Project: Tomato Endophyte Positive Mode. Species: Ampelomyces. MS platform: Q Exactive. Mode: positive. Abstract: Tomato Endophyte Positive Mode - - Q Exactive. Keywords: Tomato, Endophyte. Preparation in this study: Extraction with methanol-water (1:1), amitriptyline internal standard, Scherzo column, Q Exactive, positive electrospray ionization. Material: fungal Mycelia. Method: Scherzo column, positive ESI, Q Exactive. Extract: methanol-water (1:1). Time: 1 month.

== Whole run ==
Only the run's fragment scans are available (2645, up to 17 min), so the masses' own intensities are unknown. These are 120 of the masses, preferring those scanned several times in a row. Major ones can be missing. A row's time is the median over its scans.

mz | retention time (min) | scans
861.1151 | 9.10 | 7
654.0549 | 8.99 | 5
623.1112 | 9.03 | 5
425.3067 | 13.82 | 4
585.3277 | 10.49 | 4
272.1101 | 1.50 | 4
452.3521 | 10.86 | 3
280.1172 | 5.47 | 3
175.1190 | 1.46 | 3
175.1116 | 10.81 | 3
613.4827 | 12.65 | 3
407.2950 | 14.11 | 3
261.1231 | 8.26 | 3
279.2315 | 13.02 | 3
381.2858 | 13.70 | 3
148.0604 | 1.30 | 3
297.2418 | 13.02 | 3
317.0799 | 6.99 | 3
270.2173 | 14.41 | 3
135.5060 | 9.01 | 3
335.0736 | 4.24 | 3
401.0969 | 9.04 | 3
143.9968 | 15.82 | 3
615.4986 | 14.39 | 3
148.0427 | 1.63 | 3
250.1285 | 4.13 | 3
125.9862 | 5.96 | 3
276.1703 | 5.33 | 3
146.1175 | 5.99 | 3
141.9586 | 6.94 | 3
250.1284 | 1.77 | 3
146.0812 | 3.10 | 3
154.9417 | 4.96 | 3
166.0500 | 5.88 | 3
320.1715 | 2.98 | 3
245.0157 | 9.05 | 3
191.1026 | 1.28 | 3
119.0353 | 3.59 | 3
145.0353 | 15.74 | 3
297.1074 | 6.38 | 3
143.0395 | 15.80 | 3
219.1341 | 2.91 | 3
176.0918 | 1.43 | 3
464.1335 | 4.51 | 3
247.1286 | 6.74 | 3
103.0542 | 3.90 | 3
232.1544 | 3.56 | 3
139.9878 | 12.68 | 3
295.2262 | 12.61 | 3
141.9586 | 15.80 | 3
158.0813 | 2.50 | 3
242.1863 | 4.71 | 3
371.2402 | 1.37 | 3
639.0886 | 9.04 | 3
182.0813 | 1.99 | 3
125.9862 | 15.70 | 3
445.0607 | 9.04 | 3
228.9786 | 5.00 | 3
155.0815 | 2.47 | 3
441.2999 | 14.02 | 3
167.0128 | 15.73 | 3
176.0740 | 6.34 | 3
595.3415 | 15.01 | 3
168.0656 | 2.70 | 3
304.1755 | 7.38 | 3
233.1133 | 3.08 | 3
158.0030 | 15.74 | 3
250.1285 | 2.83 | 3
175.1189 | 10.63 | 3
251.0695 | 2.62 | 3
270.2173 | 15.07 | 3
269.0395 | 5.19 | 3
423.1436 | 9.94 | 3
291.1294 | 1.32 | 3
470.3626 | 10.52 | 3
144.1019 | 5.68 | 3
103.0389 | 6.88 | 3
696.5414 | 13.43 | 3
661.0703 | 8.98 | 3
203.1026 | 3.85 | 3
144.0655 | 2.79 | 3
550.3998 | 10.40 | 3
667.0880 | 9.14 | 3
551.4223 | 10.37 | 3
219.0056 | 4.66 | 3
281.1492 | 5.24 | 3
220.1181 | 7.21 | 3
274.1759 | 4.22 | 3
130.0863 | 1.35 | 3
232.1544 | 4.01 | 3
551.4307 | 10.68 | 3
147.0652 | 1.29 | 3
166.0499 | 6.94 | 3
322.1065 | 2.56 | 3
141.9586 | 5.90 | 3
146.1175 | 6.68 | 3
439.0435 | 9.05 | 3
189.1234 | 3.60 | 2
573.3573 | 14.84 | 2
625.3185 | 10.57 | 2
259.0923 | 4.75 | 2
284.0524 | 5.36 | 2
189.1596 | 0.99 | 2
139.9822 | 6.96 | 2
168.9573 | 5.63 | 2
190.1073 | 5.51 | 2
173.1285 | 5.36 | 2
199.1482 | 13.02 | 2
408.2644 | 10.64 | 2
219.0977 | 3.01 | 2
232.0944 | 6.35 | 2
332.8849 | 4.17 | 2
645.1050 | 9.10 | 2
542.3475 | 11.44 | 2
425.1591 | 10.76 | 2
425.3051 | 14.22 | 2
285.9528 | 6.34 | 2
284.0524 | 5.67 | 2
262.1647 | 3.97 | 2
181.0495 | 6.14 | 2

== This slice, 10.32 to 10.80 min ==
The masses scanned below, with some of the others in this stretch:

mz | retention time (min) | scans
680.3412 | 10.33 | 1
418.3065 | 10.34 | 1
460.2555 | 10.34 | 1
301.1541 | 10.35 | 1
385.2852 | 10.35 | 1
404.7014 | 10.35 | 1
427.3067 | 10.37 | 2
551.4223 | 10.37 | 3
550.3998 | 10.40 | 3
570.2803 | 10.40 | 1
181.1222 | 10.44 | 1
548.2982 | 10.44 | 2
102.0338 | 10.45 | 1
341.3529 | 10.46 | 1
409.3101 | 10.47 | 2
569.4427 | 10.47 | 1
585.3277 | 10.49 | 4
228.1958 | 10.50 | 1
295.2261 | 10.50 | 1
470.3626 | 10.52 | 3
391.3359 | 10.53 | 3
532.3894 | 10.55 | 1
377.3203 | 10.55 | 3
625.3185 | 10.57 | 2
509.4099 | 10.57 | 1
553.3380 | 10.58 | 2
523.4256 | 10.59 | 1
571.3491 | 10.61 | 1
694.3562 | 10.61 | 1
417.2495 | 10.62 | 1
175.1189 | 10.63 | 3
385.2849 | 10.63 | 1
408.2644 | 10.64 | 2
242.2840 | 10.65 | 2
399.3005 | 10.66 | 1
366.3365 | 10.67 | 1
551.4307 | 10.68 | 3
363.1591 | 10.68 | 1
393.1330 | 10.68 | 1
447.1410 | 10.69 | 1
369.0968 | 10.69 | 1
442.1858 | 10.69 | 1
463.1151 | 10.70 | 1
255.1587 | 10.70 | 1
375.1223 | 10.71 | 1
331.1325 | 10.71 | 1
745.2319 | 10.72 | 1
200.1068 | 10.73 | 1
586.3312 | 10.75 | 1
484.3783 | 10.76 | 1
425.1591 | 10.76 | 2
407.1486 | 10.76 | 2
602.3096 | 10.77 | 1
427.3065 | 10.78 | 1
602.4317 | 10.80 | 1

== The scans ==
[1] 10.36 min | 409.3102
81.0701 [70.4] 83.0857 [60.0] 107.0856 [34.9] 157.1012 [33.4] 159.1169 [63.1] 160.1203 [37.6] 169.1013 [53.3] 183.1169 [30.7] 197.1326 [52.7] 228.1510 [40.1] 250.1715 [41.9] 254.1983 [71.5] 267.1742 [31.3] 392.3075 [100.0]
Ion formula C28H41O2+; adduct and structure open.
Assigned peaks: 81.0701 C6H9+ | 83.0857 C6H11+ | 107.0856 C8H11+ | 157.1012 C12H13+ | 159.1169 C12H15+ | 169.1013 C13H13+ | 183.1169 C14H15+ | 197.1326 C15H17+ | 228.1510 C16H20O+• | 250.1715 C19H22+• | 267.1742 C19H23O+ | 392.3075 C28H40O+•

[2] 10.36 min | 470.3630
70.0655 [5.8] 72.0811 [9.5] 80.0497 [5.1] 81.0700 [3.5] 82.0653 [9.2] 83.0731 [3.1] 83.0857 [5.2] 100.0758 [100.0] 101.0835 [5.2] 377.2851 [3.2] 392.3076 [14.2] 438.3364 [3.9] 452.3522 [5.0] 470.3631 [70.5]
Ion formula C30H48NO3+; adduct and structure open.
Assigned peaks: 70.0655 C4H8N+ | 72.0811 C4H10N+ | 80.0497 C5H6N+ | 82.0653 C5H8N+ | 83.0857 C6H11+ | 100.0758 C5H10NO+ | 392.3076 C28H40O+• | 452.3522 C30H46NO2+ (loss of H2O) | 470.3631 C30H48NO3+ precursor

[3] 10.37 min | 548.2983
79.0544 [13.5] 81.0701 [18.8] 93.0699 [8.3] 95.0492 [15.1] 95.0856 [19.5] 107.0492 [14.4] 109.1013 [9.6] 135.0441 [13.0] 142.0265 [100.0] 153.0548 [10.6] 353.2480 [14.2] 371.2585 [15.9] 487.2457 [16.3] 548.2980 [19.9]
Likely AKML D, CC1CCCC=CCCCCCCCCC(O)C(O)C2OC2C(OP(=O)(O)OCCN)CC=CC(=O)O1 (C26H46NO9P, [M+H]+).
Candidates for C26H46NO9P [M+H]+, with the chance of each: AKML D, CC1CCCC=CCCCCCCCCC(O)C(O)C2OC2C(OP(=O)(O)OCCN)CC=CC(=O)O1 (73%) | none of these (27%)
Assigned peaks: 79.0544 C6H7+ | 81.0701 C6H9+ | 93.0699 C7H9+ | 95.0492 C6H7O+ | 95.0856 C7H11+ | 107.0492 C7H7O+ | 109.1013 C8H13+ | 135.0441 C8H7O2+ | 142.0265 C2H9NO4P+ | 153.0548 C8H9O3+ | 353.2480 C24H33O2+ | 371.2585 C24H35O3+ | 487.2457 C24H40O8P+ (loss of C2H7NO) | 548.2980 C26H47NO9P+ precursor

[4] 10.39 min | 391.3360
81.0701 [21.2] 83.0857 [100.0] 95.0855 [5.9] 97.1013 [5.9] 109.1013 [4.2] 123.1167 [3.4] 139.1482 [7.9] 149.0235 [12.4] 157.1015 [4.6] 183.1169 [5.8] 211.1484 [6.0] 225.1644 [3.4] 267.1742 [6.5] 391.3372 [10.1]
Ion formula probably C29H43+.
Assigned peaks: 81.0701 C6H9+ | 83.0857 C6H11+ | 95.0855 C7H11+ | 97.1013 C7H13+ | 109.1013 C8H13+ | 139.1482 C10H19+ | 157.1015 C12H13+ | 183.1169 C14H15+ | 211.1484 C16H19+ | 391.3372 C29H43+ precursor

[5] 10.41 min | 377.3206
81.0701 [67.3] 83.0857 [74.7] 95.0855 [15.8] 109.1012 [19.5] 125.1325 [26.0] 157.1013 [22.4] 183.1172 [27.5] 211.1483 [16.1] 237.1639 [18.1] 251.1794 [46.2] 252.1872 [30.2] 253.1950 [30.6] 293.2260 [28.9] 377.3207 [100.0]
Ion formula C28H41+; adduct and structure open.
Candidates, with the chance of each: CC(C)C(C)C=CC(C)C1CCC2C3=CC=C4C=CCCC4(C)C3=CCC21C as [M+H]+ (10%) | 1alpha-hydroxyvitamin D2, C=C1C(=CC=C2CCCC3(C)C2CCC3C(C)C=CC(C)C(C)C)CC(O)CC1O as [M+H-2H2O]+ (3%) | none of these (87%)
Assigned peaks: 81.0701 C6H9+ | 83.0857 C6H11+ | 95.0855 C7H11+ | 109.1012 C8H13+ | 125.1325 C9H17+ | 157.1013 C12H13+ | 183.1172 C14H15+ | 211.1483 C16H19+ | 237.1639 C18H21+ | 251.1794 C19H23+ | 252.1872 C19H24+• | 253.1950 C19H25+ | 293.2260 C22H29+ (loss of C6H12) | 377.3207 C28H41+ precursor

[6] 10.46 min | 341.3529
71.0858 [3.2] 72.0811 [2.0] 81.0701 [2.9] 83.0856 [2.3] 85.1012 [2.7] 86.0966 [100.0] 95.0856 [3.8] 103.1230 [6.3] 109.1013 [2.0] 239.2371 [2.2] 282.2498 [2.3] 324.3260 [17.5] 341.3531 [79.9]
Ion C21H45N2O+, likely [M+H]+ of C21H44N2O; structure open.
Candidates for C21H44N2O [M+H]+, with the chance of each: N-(5-aminopentyl)hexadecanamide, CCCCCCCCCCCCCCCC(=O)NCCCCCN (in silico) (11%) | none of these (89%)
Assigned peaks: 86.0966 C5H12N+ | 103.1230 C5H15N2+ | 324.3260 C21H42NO+ (loss of NH3) | 341.3531 C21H45N2O+ precursor

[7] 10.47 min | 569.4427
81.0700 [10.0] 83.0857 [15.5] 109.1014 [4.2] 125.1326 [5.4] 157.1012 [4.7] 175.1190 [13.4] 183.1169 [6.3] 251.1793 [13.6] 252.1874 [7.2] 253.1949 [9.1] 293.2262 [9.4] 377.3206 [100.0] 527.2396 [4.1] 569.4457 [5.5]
Candidate ion formulas, none certain: C32H62N2O4P+ 0.65; C34H57N4O3+ 0.31. If right, neutral C32H61N2O4P, [M+H]+. Assuming C32H62N2O4P+: assigned product ions: 293.2262 C22H29+, 253.1949 C19H25+, 251.1793 C19H23+, 183.1169 C14H15+, 157.1012 C12H13+, 125.1326 C9H17+, 109.1014 C8H13+, 83.0857 C6H11+, 81.0700 C6H9+.

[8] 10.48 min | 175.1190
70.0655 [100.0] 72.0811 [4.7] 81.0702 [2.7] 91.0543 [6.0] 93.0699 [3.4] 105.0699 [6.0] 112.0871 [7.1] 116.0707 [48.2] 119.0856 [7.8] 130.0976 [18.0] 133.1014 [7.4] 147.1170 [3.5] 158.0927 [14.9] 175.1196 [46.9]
[M+H]+ of C6H14N4O2; best candidate, uncertain: Arginine, NC(N)=NCCCC(N)C(=O)O. Class: Carboxylic acids and derivatives.
Candidates for C6H14N4O2 [M+H]+, with the chance of each: Arginine, NC(N)=NCCCC(N)C(=O)O (64%) | none of these (36%)
Assigned peaks: 70.0655 C4H8N+ | 72.0811 C4H10N+ | 112.0871 C5H10N3+ (loss of CH5NO2) | 116.0707 C5H10NO2+ (loss of CH5N3) | 130.0976 C5H12N3O+ (loss of CH3NO) | 158.0927 C6H12N3O2+ (loss of NH3) | 175.1196 C6H15N4O2+ precursor

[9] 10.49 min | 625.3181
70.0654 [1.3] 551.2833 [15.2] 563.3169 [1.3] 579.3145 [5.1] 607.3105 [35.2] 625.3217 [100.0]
Losses from the precursor: CH2O2 to 579.3145. Candidate ion formulas, none certain: C39H46ClN2O3+ 0.10.

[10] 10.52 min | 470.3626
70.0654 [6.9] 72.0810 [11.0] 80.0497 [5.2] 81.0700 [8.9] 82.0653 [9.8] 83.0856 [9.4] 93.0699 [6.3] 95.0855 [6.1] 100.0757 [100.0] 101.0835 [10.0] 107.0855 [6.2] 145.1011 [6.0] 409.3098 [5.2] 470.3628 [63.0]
Ion formula C30H48NO3+; adduct and structure open.
Assigned peaks: 70.0654 C4H8N+ | 72.0810 C4H10N+ | 80.0497 C5H6N+ | 81.0700 C6H9+ | 82.0653 C5H8N+ | 83.0856 C6H11+ | 93.0699 C7H9+ | 95.0855 C7H11+ | 100.0757 C5H10NO+ | 107.0855 C8H11+ | 145.1011 C11H13+ | 409.3098 C28H41O2+ (loss of C2H7NO) | 470.3628 C30H48NO3+ precursor

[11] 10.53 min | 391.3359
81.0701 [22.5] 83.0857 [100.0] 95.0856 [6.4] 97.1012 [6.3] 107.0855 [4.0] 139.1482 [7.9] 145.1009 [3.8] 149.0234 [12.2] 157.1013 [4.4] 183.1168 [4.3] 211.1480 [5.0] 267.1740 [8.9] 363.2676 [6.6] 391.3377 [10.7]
Ion formula probably C29H43+.
Assigned peaks: 81.0701 C6H9+ | 83.0857 C6H11+ | 95.0856 C7H11+ | 97.1012 C7H13+ | 107.0855 C8H11+ | 139.1482 C10H19+ | 157.1013 C12H13+ | 183.1168 C14H15+ | 211.1480 C16H19+ | 391.3377 C29H43+ precursor

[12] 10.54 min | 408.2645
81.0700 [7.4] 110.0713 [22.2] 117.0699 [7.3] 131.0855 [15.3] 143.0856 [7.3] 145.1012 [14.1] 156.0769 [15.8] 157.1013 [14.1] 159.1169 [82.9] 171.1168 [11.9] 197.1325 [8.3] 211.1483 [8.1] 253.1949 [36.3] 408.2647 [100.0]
Ion C25H34N3O2+; neutral C25H33N3O2, RDBE 11; structure open.
Assigned peaks: 81.0700 C6H9+ | 110.0713 C5H8N3+ | 117.0699 C9H9+ | 131.0855 C10H11+ | 143.0856 C11H11+ | 145.1012 C11H13+ | 156.0769 C6H10N3O2+ | 157.1013 C12H13+ | 159.1169 C12H15+ | 171.1168 C13H15+ | 197.1325 C15H17+ | 211.1483 C16H19+ | 253.1949 C19H25+ | 408.2647 C25H34N3O2+ precursor

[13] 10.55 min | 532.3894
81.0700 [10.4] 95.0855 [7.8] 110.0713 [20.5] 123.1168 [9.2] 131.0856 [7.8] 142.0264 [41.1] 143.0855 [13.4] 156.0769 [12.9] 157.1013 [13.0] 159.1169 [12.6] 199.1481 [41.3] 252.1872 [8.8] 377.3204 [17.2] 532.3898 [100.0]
Ion formula probably C34H50N3O2+. This ion alone may not settle the call.
Assigned peaks: 81.0700 C6H9+ | 95.0855 C7H11+ | 110.0713 C5H8N3+ | 123.1168 C9H15+ | 131.0856 C10H11+ | 143.0855 C11H11+ | 156.0769 C6H10N3O2+ | 157.1013 C12H13+ | 159.1169 C12H15+ | 199.1481 C15H19+ | 252.1872 C19H24+• | 377.3204 C28H41+ | 532.3898 C34H50N3O2+ precursor

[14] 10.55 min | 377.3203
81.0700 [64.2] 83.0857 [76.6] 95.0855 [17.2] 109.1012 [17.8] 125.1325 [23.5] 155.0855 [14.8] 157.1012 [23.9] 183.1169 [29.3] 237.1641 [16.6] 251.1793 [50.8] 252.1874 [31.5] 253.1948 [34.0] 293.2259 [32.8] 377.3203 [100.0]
Ion formula C28H41+; adduct and structure open.
Candidates, with the chance of each: CC(C)C(C)C=CC(C)C1CCC2C3=CC=C4C=CCCC4(C)C3=CCC21C as [M+H]+ (10%) | 1alpha-hydroxyvitamin D2, C=C1C(=CC=C2CCCC3(C)C2CCC3C(C)C=CC(C)C(C)C)CC(O)CC1O as [M+H-2H2O]+ (3%) | none of these (87%)
Assigned peaks: 81.0700 C6H9+ | 83.0857 C6H11+ | 95.0855 C7H11+ | 109.1012 C8H13+ | 125.1325 C9H17+ | 155.0855 C12H11+ | 157.1012 C12H13+ | 183.1169 C14H15+ | 237.1641 C18H21+ | 251.1793 C19H23+ | 252.1874 C19H24+• | 253.1948 C19H25+ | 293.2259 C22H29+ (loss of C6H12) | 377.3203 C28H41+ precursor

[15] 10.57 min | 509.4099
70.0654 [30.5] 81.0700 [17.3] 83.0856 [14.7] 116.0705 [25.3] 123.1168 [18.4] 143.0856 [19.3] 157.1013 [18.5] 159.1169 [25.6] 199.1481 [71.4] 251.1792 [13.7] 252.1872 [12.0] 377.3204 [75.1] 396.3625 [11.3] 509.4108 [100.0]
Candidate ion formulas, none certain: C33H53N2O2+ 0.66. If right, neutral C33H52N2O2, [M+H]+. Assuming C33H53N2O2+: fragment formulas: 396.3625 C28H46N+, 377.3204 C28H41+, 251.1792 C19H23+, 199.1481 C15H19+, 159.1169 C12H15+, 157.1013 C12H13+, 143.0856 C11H11+, 123.1168 C9H15+, 116.0705 C5H10NO2+, 83.0856 C6H11+, 81.0700 C6H9+, 70.0654 C4H8N+.

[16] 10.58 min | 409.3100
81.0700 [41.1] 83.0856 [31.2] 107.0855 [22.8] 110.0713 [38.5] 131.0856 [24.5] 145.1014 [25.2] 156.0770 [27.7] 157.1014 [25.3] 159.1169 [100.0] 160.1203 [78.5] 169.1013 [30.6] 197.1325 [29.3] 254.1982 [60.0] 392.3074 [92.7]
Ion formula C28H41O2+; adduct and structure open.
Assigned peaks: 81.0700 C6H9+ | 83.0856 C6H11+ | 107.0855 C8H11+ | 131.0856 C10H11+ | 145.1014 C11H13+ | 157.1014 C12H13+ | 159.1169 C12H15+ | 169.1013 C13H13+ | 197.1325 C15H17+ | 392.3074 C28H40O+•

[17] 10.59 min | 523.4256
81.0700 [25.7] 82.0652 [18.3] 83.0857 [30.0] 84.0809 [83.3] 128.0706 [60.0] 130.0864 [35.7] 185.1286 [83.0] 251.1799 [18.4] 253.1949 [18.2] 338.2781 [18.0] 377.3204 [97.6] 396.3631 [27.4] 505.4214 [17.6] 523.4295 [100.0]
Candidate ion formulas, none certain: C34H55N2O2+ 0.63. If right, neutral C34H54N2O2, [M+H]+. Assuming C34H55N2O2+: assigned ions: 396.3631 C28H46N+, 377.3204 C28H41+, 253.1949 C19H25+, 251.1799 C19H23+, 185.1286 C9H17N2O2+, 130.0864 C6H12NO2+, 128.0706 C6H10NO2+, 84.0809 C5H10N+, 83.0857 C6H11+, 82.0652 C5H8N+, 81.0700 C6H9+.

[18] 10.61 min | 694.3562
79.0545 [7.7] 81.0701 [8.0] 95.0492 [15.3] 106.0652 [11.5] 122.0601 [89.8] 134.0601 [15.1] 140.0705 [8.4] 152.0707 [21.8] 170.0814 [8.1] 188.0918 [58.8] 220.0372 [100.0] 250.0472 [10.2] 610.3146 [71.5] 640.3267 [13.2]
Losses from the precursor: 3 H2O to 640.3267. Candidate ion formulas, none certain: C32H57NO13P+ 0.60; C39H52NO10+ 0.15. Assuming C32H57NO13P+: assigned product ions: 640.3267 C32H51NO10P+, 610.3146 C31H49NO9P+, 250.0472 C8H13NO6P+, 220.0372 C7H11NO5P+, 188.0918 C8H14NO4+, 170.0814 C8H12NO3+, 152.0707 C8H10NO2+, 140.0705 C7H10NO2+, 134.0601 C8H8NO+, 122.0601 C7H8NO+, 106.0652 C7H8N+, 95.0492 C6H7O+, 81.0701 C6H9+, 79.0545 C6H7+.

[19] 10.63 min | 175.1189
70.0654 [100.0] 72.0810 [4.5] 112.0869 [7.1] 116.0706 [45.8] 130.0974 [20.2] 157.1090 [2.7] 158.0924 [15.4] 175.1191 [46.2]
Ion formula C6H15N4O2+; adduct and structure open.
Assigned peaks: 70.0654 C4H8N+ | 72.0810 C4H10N+ | 112.0869 C5H10N3+ (loss of CH5NO2) | 116.0706 C5H10NO2+ (loss of CH5N3) | 130.0974 C5H12N3O+ (loss of CH3NO) | 158.0924 C6H12N3O2+ (loss of NH3) | 175.1191 C6H15N4O2+ precursor

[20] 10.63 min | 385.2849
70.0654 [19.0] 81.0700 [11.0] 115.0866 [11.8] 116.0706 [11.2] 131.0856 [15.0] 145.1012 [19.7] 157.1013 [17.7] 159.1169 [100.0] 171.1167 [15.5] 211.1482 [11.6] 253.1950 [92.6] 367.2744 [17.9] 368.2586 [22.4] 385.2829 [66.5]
Ion formula C24H37N2O2+; adduct and structure open.
Assigned peaks: 70.0654 C4H8N+ | 81.0700 C6H9+ | 115.0866 C5H11N2O+ | 116.0706 C5H10NO2+ | 131.0856 C10H11+ | 145.1012 C11H13+ | 157.1013 C12H13+ | 159.1169 C12H15+ | 171.1167 C13H15+ | 211.1482 C16H19+ | 253.1950 C19H25+ | 367.2744 C24H35N2O+ (loss of H2O) | 368.2586 C24H34NO2+ (loss of NH3) | 385.2829 C24H37N2O2+ precursor

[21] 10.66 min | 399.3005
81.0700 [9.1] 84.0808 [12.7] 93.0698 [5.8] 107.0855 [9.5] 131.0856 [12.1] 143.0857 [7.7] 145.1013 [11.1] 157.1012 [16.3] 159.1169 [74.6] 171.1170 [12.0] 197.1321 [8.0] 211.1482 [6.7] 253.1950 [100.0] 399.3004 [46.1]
Ion formula probably C25H39N2O2+.
Assigned peaks: 81.0700 C6H9+ | 84.0808 C5H10N+ | 93.0698 C7H9+ | 107.0855 C8H11+ | 131.0856 C10H11+ | 143.0857 C11H11+ | 145.1013 C11H13+ | 157.1012 C12H13+ | 159.1169 C12H15+ | 171.1170 C13H15+ | 197.1321 C15H17+ | 211.1482 C16H19+ | 253.1950 C19H25+ | 399.3004 C25H39N2O2+ precursor

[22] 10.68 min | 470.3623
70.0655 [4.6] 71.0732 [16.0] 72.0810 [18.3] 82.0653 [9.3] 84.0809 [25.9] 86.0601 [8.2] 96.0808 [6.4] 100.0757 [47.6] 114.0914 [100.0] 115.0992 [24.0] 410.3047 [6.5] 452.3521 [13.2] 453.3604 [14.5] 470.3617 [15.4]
Ion formula probably C30H48NO3+.
Assigned peaks: 70.0655 C4H8N+ | 72.0810 C4H10N+ | 82.0653 C5H8N+ | 84.0809 C5H10N+ | 86.0601 C4H8NO+ | 96.0808 C6H10N+ | 100.0757 C5H10NO+ | 114.0914 C6H12NO+ | 410.3047 C27H40NO2+ (loss of C3H8O) | 452.3521 C30H46NO2+ (loss of H2O) | 453.3604 C30H47NO2+• | 470.3617 C30H48NO3+ precursor

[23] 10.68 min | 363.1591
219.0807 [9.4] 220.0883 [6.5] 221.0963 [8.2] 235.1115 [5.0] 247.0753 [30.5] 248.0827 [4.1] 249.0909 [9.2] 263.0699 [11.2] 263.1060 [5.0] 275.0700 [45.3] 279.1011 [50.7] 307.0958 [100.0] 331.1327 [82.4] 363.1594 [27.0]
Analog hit: Butyrolactone I | COC(=O)C1(Cc2ccc(O)c(CC=C(C)C)c2)OC(=O)C(O)=C1c1ccc(O)cc1 | [M+H-H2O]+ | delta -43.9898 | -CO2. (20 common, 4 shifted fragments) Ion formula C23H23O4+. The link is tentative.
Assigned peaks: 219.0807 C16H11O+ | 221.0963 C16H13O+ | 235.1115 C17H15O+ | 247.0753 C17H11O2+ | 249.0909 C17H13O2+ | 263.0699 C17H11O3+ | 263.1060 C18H15O2+ | 275.0700 C18H11O3+ (loss of C5H12O) | 279.1011 C18H15O3+ (loss of C5H8O) | 307.0958 C19H15O4+ (loss of C4H8) | 331.1327 C22H19O3+ (loss of CH4O) | 363.1594 C23H23O4+ precursor

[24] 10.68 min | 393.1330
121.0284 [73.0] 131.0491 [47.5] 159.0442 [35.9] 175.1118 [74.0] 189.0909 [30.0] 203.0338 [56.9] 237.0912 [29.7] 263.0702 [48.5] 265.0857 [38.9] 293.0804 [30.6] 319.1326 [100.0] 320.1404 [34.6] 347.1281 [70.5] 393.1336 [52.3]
Ion formula C23H21O6+; adduct and structure open.
Assigned peaks: 121.0284 C7H5O2+ | 131.0491 C9H7O+ | 159.0442 C10H7O2+ | 175.1118 C12H15O+ | 189.0909 C12H13O2+ | 203.0338 C11H7O4+ | 237.0912 C16H13O2+ | 263.0702 C17H11O3+ | 265.0857 C17H13O3+ | 293.0804 C18H13O4+ | 319.1326 C21H19O3+ (loss of C2H2O3) | 320.1404 C21H20O3+• | 347.1281 C22H19O4+ (loss of CH2O2) | 393.1336 C23H21O6+ precursor

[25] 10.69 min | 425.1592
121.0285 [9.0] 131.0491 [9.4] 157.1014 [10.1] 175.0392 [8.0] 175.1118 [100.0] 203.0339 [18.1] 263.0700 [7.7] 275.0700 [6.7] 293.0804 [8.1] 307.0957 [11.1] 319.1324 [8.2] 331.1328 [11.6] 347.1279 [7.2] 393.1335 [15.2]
[M+H]+ of C24H24O7; a weak lead is Butyrolactone I, COC(=O)C1(Cc2ccc(O)c(CC=C(C)C)c2)OC(=O)C(O)=C1c1ccc(O)cc1 or something close to it.
Candidates for C24H24O7 [M+H]+, with the chance of each: Butyrolactone I, COC(=O)C1(Cc2ccc(O)c(CC=C(C)C)c2)OC(=O)C(O)=C1c1ccc(O)cc1 (45%) | Butyrolactone VIII, COC(=O)C1(O)OC(=O)C(Cc2ccc(O)c(CC=C(C)C)c2)=C1c1ccc(O)cc1 (4%) | none of these (51%)
Assigned peaks: 121.0285 C7H5O2+ | 131.0491 C9H7O+ | 157.1014 C12H13+ | 175.0392 C10H7O3+ | 175.1118 C12H15O+ | 203.0339 C11H7O4+ | 263.0700 C17H11O3+ | 275.0700 C18H11O3+ | 293.0804 C18H13O4+ | 307.0957 C19H15O4+ | 319.1324 C21H19O3+ | 331.1328 C22H19O3+ (loss of C2H6O4) | 347.1279 C22H19O4+ (loss of C2H6O3) | 393.1335 C23H21O6+ (loss of CH4O)

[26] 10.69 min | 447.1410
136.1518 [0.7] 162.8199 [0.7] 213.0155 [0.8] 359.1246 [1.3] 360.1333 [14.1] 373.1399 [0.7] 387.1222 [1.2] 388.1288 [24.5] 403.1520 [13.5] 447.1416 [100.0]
Appears at about the same time as scan 25, and the two masses fit one molecule, C24H24O7, as [M+H]+ there and [M+Na]+ here. So this ion is probably C24H24NaO7+.
Candidates for C24H24O7 [M+Na]+, with the chance of each: Butyrolactone I, COC(=O)C1(Cc2ccc(O)c(CC=C(C)C)c2)OC(=O)C(O)=C1c1ccc(O)cc1 (12%) | none of these (88%)
Assigned peaks: 359.1246 C21H20NaO4+ (loss of C3H4O3) | 360.1333 C21H21NaO4+• | 403.1520 C23H24NaO5+ (loss of CO2) | 447.1416 C24H24NaO7+ precursor

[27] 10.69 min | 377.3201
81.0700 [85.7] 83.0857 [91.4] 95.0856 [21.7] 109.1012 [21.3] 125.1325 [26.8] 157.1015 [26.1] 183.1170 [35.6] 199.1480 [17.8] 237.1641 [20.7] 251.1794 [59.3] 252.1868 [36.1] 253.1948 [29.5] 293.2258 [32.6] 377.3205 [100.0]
Ion formula C28H41+; adduct and structure open.
Candidates, with the chance of each: CC(C)C(C)C=CC(C)C1CCC2C3=CC=C4C=CCCC4(C)C3=CCC21C as [M+H]+ (10%) | 1alpha-hydroxyvitamin D2, C=C1C(=CC=C2CCCC3(C)C2CCC3C(C)C=CC(C)C(C)C)CC(O)CC1O as [M+H-2H2O]+ (3%) | none of these (87%)
Assigned peaks: 81.0700 C6H9+ | 83.0857 C6H11+ | 95.0856 C7H11+ | 109.1012 C8H13+ | 125.1325 C9H17+ | 157.1015 C12H13+ | 183.1170 C14H15+ | 199.1480 C15H19+ | 237.1641 C18H21+ | 251.1794 C19H23+ | 252.1868 C19H24+• | 253.1948 C19H25+ | 293.2258 C22H29+ (loss of C6H12) | 377.3205 C28H41+ precursor

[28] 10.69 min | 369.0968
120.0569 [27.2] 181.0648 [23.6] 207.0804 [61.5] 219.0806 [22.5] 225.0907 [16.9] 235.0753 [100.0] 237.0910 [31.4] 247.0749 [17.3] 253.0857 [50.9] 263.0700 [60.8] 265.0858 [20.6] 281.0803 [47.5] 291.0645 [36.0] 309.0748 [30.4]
Ion formula C20H17O7+; adduct and structure open.
Assigned peaks: 120.0569 C8H8O+• | 181.0648 C13H9O+ | 207.0804 C15H11O+ | 219.0806 C16H11O+ | 225.0907 C15H13O2+ | 235.0753 C16H11O2+ | 237.0910 C16H13O2+ | 247.0749 C17H11O2+ | 253.0857 C16H13O3+ | 263.0700 C17H11O3+ | 265.0858 C17H13O3+ | 281.0803 C17H13O4+ (loss of C3H4O3) | 291.0645 C18H11O4+ (loss of C2H6O3) | 309.0748 C18H13O5+ (loss of C2H4O2)

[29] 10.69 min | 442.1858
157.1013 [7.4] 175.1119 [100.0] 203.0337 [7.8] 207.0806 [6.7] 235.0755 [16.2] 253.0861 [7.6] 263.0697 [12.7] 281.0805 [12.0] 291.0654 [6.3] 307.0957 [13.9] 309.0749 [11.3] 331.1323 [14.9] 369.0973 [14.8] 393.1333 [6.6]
Appears at about the same time as scan 25, and the two masses fit one molecule, C24H24O7, as [M+H]+ there and [M+NH4]+ here. [M+NH4]+ of C24H24O7; best candidate, uncertain: Butyrolactone I, COC(=O)C1(Cc2ccc(O)c(CC=C(C)C)c2)OC(=O)C(O)=C1c1ccc(O)cc1.
Candidates for C24H24O7 [M+NH4]+, with the chance of each: Butyrolactone I, COC(=O)C1(Cc2ccc(O)c(CC=C(C)C)c2)OC(=O)C(O)=C1c1ccc(O)cc1 (58%) | COC(=O)C1(Cc2ccc(CC=C(C)C)c(O)c2)OC(=O)C(O)=C1c1ccc(O)cc1 (3%) | none of these (39%)
Assigned peaks: 157.1013 C12H13+ | 175.1119 C12H15O+ | 203.0337 C11H7O4+ | 207.0806 C15H11O+ | 235.0755 C16H11O2+ | 253.0861 C16H13O3+ | 263.0697 C17H11O3+ | 281.0805 C17H13O4+ | 307.0957 C19H15O4+ | 309.0749 C18H13O5+ | 331.1323 C22H19O3+ | 369.0973 C20H17O7+ (loss of C4H11N) | 393.1333 C23H21O6+

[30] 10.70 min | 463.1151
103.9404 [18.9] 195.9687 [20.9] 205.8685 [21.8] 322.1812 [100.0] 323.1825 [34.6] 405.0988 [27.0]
Elutes with scan 25, and the two masses fit one molecule, C24H24O7, as [M+H]+ there and [M+K]+ here. That would make the ion C24H24KO7+.

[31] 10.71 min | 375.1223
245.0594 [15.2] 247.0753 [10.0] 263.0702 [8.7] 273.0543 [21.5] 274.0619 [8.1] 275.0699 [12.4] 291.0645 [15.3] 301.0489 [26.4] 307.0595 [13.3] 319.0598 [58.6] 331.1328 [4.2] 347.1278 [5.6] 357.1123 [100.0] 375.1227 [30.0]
Ion C23H19O5+, likely [M+H]+ of C23H18O5; structure open.
Assigned peaks: 245.0594 C17H9O2+ | 247.0753 C17H11O2+ | 263.0702 C17H11O3+ | 275.0699 C18H11O3+ | 291.0645 C18H11O4+ (loss of C5H8O) | 307.0595 C18H11O5+ (loss of C5H8) | 319.0598 C19H11O5+ (loss of C4H8) | 331.1328 C22H19O3+ (loss of CO2) | 347.1278 C22H19O4+ (loss of CO) | 357.1123 C23H17O4+ (loss of H2O) | 375.1227 C23H19O5+ precursor

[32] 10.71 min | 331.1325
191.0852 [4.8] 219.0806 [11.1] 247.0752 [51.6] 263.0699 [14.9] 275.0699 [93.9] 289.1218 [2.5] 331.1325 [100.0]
Ion formula probably C22H19O3+.
Assigned peaks: 191.0852 C15H11+ | 219.0806 C16H11O+ | 247.0752 C17H11O2+ (loss of C5H8O) | 263.0699 C17H11O3+ (loss of C5H8) | 275.0699 C18H11O3+ (loss of C4H8) | 331.1325 C22H19O3+ precursor

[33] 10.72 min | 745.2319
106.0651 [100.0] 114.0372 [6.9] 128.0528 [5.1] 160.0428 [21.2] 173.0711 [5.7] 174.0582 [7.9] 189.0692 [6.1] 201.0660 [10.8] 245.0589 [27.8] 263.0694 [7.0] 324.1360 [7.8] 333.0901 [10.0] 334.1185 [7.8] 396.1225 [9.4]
Ion formula probably C33H41N6O10S2+.
Assigned peaks: 106.0651 C7H8N+ | 114.0372 C5H8NS+ | 128.0528 C6H10NS+ | 160.0428 C6H10NO2S+ | 173.0711 C10H9N2O+ | 174.0582 C7H12NO2S+

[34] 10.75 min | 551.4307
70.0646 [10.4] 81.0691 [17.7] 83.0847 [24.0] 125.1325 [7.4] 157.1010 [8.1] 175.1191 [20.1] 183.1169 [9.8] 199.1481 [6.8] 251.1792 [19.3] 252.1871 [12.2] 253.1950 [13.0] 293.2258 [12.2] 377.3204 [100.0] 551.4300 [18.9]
By mass alone: 157.1010 C12H13+, 125.1325 C9H17+, 70.0646 C4H8N+.

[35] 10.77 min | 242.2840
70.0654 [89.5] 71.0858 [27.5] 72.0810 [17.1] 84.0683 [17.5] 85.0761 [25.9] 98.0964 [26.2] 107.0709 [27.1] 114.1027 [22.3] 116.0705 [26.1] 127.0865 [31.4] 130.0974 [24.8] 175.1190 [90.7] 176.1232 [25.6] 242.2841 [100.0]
Ion formula probably C16H36N+. Much of the strong signal is not assigned to this ion.

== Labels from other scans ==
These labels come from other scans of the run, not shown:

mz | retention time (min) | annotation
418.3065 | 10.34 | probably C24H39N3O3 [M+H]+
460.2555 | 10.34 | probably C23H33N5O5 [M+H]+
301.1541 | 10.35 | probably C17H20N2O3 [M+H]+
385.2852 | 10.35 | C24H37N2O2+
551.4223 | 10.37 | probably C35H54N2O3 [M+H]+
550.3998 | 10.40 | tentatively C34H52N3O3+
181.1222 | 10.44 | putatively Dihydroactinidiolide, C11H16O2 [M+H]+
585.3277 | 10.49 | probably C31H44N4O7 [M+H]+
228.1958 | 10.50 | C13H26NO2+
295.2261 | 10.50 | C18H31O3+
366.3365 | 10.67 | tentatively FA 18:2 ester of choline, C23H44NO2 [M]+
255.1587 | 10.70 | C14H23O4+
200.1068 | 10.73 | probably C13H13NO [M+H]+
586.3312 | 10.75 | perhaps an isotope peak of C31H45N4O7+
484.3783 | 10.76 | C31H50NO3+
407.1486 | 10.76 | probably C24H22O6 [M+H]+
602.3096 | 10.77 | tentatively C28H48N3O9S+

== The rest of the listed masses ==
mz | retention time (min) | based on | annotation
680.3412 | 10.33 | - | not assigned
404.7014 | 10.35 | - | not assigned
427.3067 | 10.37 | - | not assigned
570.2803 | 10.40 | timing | probably [M+Na]+ of the molecule that gives 548.2982 (likely AKML D)
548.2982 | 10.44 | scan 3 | likely AKML D, C26H46NO9P [M+H]+
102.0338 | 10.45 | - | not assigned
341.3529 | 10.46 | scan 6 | probably C21H44N2O [M+H]+
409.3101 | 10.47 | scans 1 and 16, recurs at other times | C28H41O2+ (perhaps background, or a peak's tail)
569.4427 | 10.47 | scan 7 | not assigned
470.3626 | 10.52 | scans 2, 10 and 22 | C30H48NO3+
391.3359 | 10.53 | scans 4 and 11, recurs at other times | tentatively C29H43+ (perhaps background, or a peak's tail)
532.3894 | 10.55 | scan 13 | tentatively C34H50N3O2+
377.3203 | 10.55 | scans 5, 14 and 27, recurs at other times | C28H41+ (perhaps background, or a peak's tail)
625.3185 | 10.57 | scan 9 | not assigned
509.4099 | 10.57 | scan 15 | not assigned
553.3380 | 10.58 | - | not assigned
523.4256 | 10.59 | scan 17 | not assigned
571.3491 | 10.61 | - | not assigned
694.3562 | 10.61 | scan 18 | not assigned
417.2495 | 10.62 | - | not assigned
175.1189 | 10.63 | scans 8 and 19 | tentatively Arginine, C6H14N4O2 [M+H]+
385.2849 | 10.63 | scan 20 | C24H37N2O2+
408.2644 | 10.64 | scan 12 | C25H34N3O2+
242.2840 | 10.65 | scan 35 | tentatively C16H36N+ (the spectrum may be mixed)
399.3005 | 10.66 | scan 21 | tentatively C25H39N2O2+
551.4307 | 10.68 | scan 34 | not assigned
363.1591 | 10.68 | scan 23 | C23H23O4+
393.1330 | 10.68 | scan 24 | C23H21O6+
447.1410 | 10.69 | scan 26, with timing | probably [M+Na]+ of the molecule that gives 425.1591 (tentatively Butyrolactone I or an isomer)
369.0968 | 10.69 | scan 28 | C20H17O7+
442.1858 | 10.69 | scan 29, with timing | probably [M+NH4]+ of the molecule that gives 425.1591 (tentatively Butyrolactone I or an isomer)
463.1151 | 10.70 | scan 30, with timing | probably [M+K]+ of the molecule that gives 425.1591 (tentatively Butyrolactone I or an isomer)
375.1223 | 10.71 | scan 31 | probably C23H18O5 [M+H]+
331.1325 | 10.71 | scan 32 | tentatively C22H19O3+
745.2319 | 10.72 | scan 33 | tentatively C33H41N6O10S2+
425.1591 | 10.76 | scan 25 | tentatively Butyrolactone I or an isomer, C24H24O7 [M+H]+
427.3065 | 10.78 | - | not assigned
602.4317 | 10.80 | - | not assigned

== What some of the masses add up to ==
- At 10.44 min, 2 masses probably come from one molecule, likely AKML D (C26H46NO9P): 548.2982 [M+H]+ and 570.2803 [M+Na]+.
- At 10.76 min, 4 masses probably come from one molecule, tentatively Butyrolactone I or an isomer (C24H24O7): 425.1591 [M+H]+, 447.1410 [M+Na]+, 442.1858 [M+NH4]+ and 463.1151 [M+K]+.